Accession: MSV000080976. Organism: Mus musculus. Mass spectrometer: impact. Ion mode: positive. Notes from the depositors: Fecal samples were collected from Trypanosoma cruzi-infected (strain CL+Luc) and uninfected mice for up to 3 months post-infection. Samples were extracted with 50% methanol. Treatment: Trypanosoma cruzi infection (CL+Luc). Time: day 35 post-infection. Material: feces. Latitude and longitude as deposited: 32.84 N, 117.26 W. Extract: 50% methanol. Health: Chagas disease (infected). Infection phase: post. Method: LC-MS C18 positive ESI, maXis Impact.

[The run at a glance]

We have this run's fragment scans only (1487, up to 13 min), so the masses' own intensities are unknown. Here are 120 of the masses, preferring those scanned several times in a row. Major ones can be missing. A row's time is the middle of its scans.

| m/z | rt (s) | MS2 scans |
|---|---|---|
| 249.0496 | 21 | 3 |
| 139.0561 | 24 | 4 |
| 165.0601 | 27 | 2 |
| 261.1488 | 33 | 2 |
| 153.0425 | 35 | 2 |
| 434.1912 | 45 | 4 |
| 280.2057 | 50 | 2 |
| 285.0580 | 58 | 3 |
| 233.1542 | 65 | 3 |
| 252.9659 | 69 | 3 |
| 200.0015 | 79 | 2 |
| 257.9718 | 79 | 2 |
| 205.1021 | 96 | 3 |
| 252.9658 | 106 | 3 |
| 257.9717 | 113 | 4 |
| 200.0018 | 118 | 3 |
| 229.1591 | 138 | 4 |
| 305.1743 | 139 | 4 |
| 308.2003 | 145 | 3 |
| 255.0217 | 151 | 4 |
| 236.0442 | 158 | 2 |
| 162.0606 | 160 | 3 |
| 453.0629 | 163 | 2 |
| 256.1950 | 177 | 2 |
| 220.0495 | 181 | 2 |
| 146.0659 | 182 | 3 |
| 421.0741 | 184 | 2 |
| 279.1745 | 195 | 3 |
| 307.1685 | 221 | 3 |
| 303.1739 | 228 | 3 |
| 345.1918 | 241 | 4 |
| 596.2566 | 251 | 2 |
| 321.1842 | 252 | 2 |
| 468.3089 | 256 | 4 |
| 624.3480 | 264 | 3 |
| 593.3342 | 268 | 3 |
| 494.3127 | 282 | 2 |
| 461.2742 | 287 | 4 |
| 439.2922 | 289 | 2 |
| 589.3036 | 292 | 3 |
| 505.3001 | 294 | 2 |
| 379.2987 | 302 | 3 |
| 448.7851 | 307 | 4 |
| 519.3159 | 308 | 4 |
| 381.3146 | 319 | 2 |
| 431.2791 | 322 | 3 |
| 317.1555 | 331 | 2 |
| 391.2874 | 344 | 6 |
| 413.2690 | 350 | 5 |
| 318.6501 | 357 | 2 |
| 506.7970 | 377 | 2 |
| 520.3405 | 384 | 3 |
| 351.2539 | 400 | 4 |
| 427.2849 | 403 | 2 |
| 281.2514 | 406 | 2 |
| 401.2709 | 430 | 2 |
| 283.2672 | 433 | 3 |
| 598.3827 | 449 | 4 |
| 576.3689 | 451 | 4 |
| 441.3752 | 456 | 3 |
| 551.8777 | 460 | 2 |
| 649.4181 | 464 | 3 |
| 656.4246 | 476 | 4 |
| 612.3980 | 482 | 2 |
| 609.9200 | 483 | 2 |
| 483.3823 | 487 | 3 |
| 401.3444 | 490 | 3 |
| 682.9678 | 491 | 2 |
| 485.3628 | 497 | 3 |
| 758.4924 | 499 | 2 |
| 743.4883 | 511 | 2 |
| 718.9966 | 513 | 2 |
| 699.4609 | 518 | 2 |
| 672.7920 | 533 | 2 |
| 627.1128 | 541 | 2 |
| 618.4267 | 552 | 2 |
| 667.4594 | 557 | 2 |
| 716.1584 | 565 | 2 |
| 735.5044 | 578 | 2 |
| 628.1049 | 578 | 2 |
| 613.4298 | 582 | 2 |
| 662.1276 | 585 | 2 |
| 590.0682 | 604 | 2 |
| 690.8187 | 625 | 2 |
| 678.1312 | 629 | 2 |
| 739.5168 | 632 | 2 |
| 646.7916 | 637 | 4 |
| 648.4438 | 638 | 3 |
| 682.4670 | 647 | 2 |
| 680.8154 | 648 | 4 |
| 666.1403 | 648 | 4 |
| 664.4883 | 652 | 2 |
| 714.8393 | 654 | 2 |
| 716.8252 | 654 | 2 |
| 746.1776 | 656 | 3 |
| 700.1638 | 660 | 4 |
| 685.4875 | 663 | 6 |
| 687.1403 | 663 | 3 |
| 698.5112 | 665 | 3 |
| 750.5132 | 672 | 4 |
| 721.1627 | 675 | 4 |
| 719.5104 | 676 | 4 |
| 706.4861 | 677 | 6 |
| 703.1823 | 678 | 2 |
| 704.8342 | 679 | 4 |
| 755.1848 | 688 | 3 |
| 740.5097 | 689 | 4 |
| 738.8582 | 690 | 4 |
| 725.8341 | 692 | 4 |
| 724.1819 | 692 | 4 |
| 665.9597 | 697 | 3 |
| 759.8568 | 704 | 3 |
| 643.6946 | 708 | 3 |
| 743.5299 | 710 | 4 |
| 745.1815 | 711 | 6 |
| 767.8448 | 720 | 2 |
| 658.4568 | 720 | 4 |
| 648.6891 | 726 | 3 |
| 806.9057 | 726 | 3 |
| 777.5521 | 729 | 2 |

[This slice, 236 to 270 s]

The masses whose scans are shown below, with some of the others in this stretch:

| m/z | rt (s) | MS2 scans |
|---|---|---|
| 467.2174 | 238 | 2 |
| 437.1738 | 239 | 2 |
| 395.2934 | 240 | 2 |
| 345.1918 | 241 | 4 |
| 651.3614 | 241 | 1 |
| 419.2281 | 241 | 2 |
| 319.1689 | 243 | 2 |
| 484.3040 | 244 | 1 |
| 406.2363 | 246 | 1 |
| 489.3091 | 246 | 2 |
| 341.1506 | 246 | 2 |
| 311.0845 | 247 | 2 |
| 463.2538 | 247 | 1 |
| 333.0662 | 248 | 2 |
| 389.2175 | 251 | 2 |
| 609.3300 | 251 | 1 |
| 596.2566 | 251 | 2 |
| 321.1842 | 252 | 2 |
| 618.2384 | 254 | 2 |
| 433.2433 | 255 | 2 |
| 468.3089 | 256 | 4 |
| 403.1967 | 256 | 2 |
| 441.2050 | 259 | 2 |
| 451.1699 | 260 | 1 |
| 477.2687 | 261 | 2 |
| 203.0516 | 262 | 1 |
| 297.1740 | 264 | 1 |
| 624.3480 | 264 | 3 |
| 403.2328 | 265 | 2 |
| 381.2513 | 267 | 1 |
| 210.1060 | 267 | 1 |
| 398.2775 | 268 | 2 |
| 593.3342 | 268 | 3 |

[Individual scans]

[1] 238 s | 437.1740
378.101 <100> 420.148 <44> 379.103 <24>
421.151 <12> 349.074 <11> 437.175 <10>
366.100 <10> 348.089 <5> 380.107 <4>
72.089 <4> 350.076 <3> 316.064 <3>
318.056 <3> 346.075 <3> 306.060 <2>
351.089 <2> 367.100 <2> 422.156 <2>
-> Precursor loses NH3 to 420.148, C3H9N to 378.101.

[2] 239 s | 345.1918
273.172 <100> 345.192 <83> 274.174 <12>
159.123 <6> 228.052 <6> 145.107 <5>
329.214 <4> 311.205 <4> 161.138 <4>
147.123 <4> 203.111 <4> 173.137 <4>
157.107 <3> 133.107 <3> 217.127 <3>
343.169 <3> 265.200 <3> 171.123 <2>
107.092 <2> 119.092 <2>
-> Likely formula C15H30O7 ([M+Na]+, ion C15H30NaO7+). This scan alone may not settle the call.
Chance of each structure for C15H30O7 [M+Na]+: 20% CC(O)COC(C)COC(C)COC(C)COCCC(=O)O | 11% CC(O)COC(C)COC(C)COC(C)COC(C)C(=O)O (in silico) | 6% CCCCOCCOCCOCCOCCOCCC(=O)O | 63% not listed
Assigned peaks: m/z 273.172 C14H25O5+ | m/z 345.192 C15H30NaO7+ (precursor)

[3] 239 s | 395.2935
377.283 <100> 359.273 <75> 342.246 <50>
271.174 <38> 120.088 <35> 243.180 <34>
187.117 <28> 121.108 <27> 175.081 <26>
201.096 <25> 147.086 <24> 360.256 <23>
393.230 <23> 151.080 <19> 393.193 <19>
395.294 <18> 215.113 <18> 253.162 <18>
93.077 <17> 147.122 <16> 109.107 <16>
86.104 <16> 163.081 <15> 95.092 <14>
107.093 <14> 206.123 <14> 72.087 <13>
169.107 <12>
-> Likely formula C22H38N2O4 ([M+H]+, ion C22H39N2O4+). Some main peaks are unassigned, so the spectrum may be mixed.

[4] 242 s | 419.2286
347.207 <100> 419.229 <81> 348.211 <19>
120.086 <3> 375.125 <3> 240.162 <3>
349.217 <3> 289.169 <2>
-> Likely formula C18H36O9 ([M+Na]+, ion C18H36NaO9+).
Chance of each structure for C18H36O9 [M+Na]+: 6% CCCOCCOCCOCCOCCOCCOCCOCCC(=O)O | 4% O=C(O)CCOCCCOCCCOCCCOCCCOCC(O)CO (in silico) | 4% CC(C)OCCOCCOCCOCCOCCOCCOCCC(=O)O | 3% COCCOCCOCCOCCOCCCOCCCOCCC(=O)O (in silico) | 83% not listed

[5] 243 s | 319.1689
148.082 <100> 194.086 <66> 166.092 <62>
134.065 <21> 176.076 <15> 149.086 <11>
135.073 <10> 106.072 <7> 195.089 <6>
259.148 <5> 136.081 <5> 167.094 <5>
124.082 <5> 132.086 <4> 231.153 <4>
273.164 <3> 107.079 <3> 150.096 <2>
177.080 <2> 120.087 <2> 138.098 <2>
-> The ion is C17H23N2O4+. This scan alone may not settle the call. Some main peaks are unassigned, so the spectrum may be mixed.

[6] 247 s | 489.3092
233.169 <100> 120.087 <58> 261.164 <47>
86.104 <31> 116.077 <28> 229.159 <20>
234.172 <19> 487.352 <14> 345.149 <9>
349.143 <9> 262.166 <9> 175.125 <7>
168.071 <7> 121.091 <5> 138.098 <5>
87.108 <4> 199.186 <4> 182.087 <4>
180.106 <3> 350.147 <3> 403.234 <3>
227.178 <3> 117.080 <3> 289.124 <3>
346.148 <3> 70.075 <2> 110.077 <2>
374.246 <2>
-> Likely formula C26H40N4O5 ([M+H]+, ion C26H41N4O5+). Some main peaks are unassigned, so the spectrum may be mixed.

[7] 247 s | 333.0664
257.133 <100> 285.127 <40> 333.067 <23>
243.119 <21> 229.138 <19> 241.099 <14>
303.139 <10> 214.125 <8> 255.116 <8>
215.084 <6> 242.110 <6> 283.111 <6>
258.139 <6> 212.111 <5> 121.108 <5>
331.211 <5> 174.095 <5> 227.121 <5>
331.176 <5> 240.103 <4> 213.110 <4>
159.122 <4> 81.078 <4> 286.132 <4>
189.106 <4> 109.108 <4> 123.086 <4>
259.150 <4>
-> Ion formula probably C12H14N4NaO4S+. This scan alone may not settle the call. Some main peaks are unassigned, so the spectrum may be mixed.

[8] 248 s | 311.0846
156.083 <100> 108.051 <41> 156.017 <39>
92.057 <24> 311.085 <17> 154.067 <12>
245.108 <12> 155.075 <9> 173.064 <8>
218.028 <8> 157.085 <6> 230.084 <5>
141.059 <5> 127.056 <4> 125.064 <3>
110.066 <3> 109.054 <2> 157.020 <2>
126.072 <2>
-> [M+H]+ of C12H14N4O4S, probably Sulfadimethoxine, COc1cc(NS(=O)(=O)c2ccc(N)cc2)nc(OC)n1.
Chance of each structure for C12H14N4O4S [M+H]+: 80% Sulfadimethoxine, COc1cc(NS(=O)(=O)c2ccc(N)cc2)nc(OC)n1 | 8% Sulfadoxine, COc1ncnc(NS(=O)(=O)c2ccc(N)cc2)c1OC | 7% sulphamoprine, COc1cc(OC)nc(NS(=O)(=O)c2ccc(N)cc2)n1 | 5% not listed
Assigned peaks: m/z 154.067 C11H8N+ | m/z 156.083 C11H10N+ | m/z 173.064 C8H13O2S+ | m/z 218.028 C11H8NO2S+ | m/z 311.085 C12H15N4O4S+ (precursor)

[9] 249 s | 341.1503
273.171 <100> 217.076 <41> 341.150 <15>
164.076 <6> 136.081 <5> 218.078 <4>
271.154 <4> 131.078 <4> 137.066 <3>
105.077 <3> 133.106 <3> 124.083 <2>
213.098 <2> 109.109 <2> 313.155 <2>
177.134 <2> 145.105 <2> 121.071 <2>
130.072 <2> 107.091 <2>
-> Ion formula probably C17H22N2NaO4+. This ion alone may not settle the call. Some main peaks are unassigned, so the spectrum may be mixed.

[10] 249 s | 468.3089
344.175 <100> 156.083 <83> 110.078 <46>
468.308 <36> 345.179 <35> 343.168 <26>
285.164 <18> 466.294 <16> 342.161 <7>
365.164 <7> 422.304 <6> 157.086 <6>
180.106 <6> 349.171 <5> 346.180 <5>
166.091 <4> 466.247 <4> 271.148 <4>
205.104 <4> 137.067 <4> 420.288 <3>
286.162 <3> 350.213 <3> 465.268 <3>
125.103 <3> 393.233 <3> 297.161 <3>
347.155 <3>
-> Ion formula probably C24H42N3O6+. This scan alone may not settle the call. Some main peaks are unassigned, so the spectrum may be mixed.

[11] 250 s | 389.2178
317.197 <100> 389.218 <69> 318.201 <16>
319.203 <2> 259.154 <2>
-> Ion formula probably C17H34NaO8+.
Chance of each structure for C17H34O8 [M+Na]+: 37% CCCCOCCOCCOCCOCCOCCOCCC(=O)O | 63% not listed

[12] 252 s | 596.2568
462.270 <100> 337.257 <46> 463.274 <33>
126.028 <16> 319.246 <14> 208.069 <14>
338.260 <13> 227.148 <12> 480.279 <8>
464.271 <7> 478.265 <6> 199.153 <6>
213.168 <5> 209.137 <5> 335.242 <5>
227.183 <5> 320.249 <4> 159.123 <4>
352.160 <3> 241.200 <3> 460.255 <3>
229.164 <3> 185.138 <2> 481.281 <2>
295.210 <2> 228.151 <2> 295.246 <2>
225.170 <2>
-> [M+H]+ of C26H45NO10S2; a weak lead is 3-Sulfocholyltaurine, CC(CCC(=O)NCCS(=O)(=O)O)C1CCC2C3C(O)CC4CC(OS(=O)(=O)O)CCC4(C)C3CC(O)C12C or something close to it.
Chance of each structure for C26H45NO10S2 [M+H]+: 40% 3-Sulfocholyltaurine, CC(CCC(=O)NCCS(=O)(=O)O)C1CCC2C3C(O)CC4CC(OS(=O)(=O)O)CCC4(C)C3CC(O)C12C | 13% CC(CCC(=O)NCCS(=O)(=O)O)C1CCC2C3C(OS(=O)(=O)O)CC4CC(O)CCC4(C)C3CC(O)C12C | 6% CC(CCC(=O)NCCS(=O)(=O)O)C1CCC2C3C(OS(=O)(=O)O)C(O)C4CC(O)CCC4(C)C3CCC12C | 41% not listed
Assigned peaks: m/z 199.153 C12H23S+ | m/z 209.137 C13H21S+ | m/z 213.168 C13H25S+ | m/z 227.148 C13H23OS+ | m/z 227.183 C14H27S+

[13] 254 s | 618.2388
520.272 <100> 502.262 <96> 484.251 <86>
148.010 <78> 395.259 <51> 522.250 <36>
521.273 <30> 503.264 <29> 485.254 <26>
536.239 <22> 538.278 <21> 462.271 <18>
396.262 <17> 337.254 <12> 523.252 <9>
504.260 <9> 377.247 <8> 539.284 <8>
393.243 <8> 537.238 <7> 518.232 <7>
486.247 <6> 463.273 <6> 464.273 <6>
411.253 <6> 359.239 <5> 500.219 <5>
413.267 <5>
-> Appears at about the same time as scan 12, and the two masses fit one molecule, C26H45NO10S2, as [M+H]+ there and [M+Na]+ here. [M+Na]+ of C26H45NO10S2; a weak lead is 3-Sulfocholyltaurine, CC(CCC(=O)NCCS(=O)(=O)O)C1CCC2C3C(O)CC4CC(OS(=O)(=O)O)CCC4(C)C3CC(O)C12C or something close to it.
Chance of each structure for C26H45NO10S2 [M+Na]+: 13% 3-Sulfocholyltaurine, CC(CCC(=O)NCCS(=O)(=O)O)C1CCC2C3C(O)CC4CC(OS(=O)(=O)O)CCC4(C)C3CC(O)C12C | 9% CC(CCC(=O)NCCS(=O)(=O)O)C1CCC2C3C(OS(=O)(=O)O)CC4CC(O)CCC4(C)C3CC(O)C12C | 7% CC(CCC(=O)NCCS(=O)(=O)O)C1CCC2C3C(OS(=O)(=O)O)C(O)C4CC(O)CCC4(C)C3CCC12C | 71% not listed
Assigned peaks: m/z 413.267 C24H38NaO4+ | m/z 500.219 C24H38NO6S2+ | m/z 520.272 C26H43NNaO6S+ | m/z 522.250 C25H41NNaO7S+

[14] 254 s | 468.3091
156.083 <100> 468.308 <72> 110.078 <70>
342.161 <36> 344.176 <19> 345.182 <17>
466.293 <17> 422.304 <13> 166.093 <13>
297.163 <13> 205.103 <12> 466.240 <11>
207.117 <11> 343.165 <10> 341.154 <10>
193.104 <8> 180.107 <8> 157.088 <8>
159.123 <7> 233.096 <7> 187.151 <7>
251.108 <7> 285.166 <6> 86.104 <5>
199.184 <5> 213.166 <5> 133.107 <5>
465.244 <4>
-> Ion formula probably C24H42N3O6+. This scan alone may not settle the call.

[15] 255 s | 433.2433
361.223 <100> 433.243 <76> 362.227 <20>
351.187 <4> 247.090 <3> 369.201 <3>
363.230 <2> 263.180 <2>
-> Likely formula C19H38O9 ([M+Na]+, ion C19H38NaO9+).
Chance of each structure for C19H38O9 [M+Na]+: 23% CCCCOCCOCCOCCOCCOCCOCCOCCC(=O)O | 77% not listed

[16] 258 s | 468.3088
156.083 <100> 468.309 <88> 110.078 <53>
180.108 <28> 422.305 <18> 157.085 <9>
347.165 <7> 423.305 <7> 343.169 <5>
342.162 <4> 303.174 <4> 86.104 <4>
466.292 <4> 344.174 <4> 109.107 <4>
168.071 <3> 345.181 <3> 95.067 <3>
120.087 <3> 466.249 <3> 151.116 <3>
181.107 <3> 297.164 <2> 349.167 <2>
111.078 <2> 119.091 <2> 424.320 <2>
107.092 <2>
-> Likely formula C24H41N3O6 ([M+H]+, ion C24H42N3O6+). This scan alone may not settle the call.
Assigned peaks: m/z 156.083 C11H10N+ | m/z 422.305 C23H40N3O4+ | m/z 468.309 C24H42N3O6+ (precursor)

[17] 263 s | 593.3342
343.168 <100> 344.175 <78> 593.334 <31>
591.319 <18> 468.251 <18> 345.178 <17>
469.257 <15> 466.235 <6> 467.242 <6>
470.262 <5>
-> Likely formula C33H44N4O6 ([M+H]+, ion C33H45N4O6+).
Chance of each structure for C33H44N4O6 [M+H]+: 16% CCC1=C(C)C(Cc2[nH]c(C=C3N=C(CC4NC(=O)C(C)C4CC)C(C)=C3CCC(=O)O)c(CCC(=O)O)c2C)NC1=O (in silico) | 84% not listed
Assigned peaks: m/z 466.235 C26H32N3O5+ | m/z 467.242 C28H35O6+ | m/z 468.251 C26H34N3O5+ | m/z 469.257 C28H37O6+ | m/z 593.334 C33H45N4O6+ (precursor)

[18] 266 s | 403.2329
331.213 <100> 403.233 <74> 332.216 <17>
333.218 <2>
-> Likely formula C18H36O8 ([M+Na]+, ion C18H36NaO8+).

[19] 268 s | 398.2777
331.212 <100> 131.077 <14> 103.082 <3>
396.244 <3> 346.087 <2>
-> Appears at about the same time as scan 18, and together they fit one molecule, C18H36O8, as [M+Na]+ there and [M+NH4]+ here. So this ion is probably C18H40NO8+.
Assigned peaks: m/z 331.212 C17H31O6+

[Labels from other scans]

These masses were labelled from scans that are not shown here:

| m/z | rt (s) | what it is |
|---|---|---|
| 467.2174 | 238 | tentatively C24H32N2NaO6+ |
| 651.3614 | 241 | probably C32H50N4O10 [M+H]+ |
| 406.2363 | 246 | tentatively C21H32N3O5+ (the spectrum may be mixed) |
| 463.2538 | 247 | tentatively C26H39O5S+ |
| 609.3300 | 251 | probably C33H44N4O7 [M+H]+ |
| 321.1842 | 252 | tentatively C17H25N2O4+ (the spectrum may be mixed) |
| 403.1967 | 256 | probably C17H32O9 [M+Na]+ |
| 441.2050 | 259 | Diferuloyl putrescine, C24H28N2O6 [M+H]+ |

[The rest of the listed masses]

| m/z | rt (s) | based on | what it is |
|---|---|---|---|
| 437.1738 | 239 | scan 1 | no label |
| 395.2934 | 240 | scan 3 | probably C22H38N2O4 [M+H]+ (the spectrum may be mixed) |
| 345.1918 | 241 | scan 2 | probably C15H30O7 [M+Na]+ |
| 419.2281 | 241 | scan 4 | probably C18H36O9 [M+Na]+ |
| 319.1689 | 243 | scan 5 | probably C17H23N2O4+ (the spectrum may be mixed) |
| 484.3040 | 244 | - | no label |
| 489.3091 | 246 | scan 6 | probably C26H40N4O5 [M+H]+ (the spectrum may be mixed) |
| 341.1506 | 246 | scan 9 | tentatively C17H22N2NaO4+ (the spectrum may be mixed) |
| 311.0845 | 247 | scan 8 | likely Sulfadimethoxine, C12H14N4O4S [M+H]+, often an added standard |
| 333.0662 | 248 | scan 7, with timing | probably [M+Na]+ of the molecule that gives 311.0845 (likely Sulfadimethoxine), often an added standard |
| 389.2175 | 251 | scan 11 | tentatively C17H34NaO8+ |
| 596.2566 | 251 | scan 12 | tentatively 3-Sulfocholyltaurine or an isomer, C26H45NO10S2 [M+H]+ |
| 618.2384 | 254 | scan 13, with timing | probably [M+Na]+ of the molecule that gives 596.2566 (tentatively 3-Sulfocholyltaurine or an isomer) |
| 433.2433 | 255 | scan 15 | probably C19H38O9 [M+Na]+ |
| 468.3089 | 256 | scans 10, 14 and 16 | probably C24H41N3O6 [M+H]+ |
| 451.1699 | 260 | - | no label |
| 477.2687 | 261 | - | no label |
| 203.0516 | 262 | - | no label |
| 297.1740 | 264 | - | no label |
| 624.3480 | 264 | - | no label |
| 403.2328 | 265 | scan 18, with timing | probably [M+Na]+ of the molecule that gives 398.2775 (C18H36O8) |
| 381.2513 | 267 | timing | probably [M+H]+ of the molecule that gives 398.2775 (C18H36O8) |
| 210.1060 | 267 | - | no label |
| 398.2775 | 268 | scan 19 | probably C18H36O8 [M+NH4]+ |
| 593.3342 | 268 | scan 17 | probably C33H44N4O6 [M+H]+ |

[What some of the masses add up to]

- At 247 s, 2 masses probably come from one molecule, likely Sulfadimethoxine (C12H14N4O4S), often an added standard: 311.0845 [M+H]+ and 333.0662 [M+Na]+.
- At 251 s, 2 masses probably come from one molecule, tentatively 3-Sulfocholyltaurine or an isomer (C26H45NO10S2): 596.2566 [M+H]+ and 618.2384 [M+Na]+.
- At 268 s, 3 masses probably come from one molecule, C18H36O8: 398.2775 [M+NH4]+, 381.2513 [M+H]+ and 403.2328 [M+Na]+.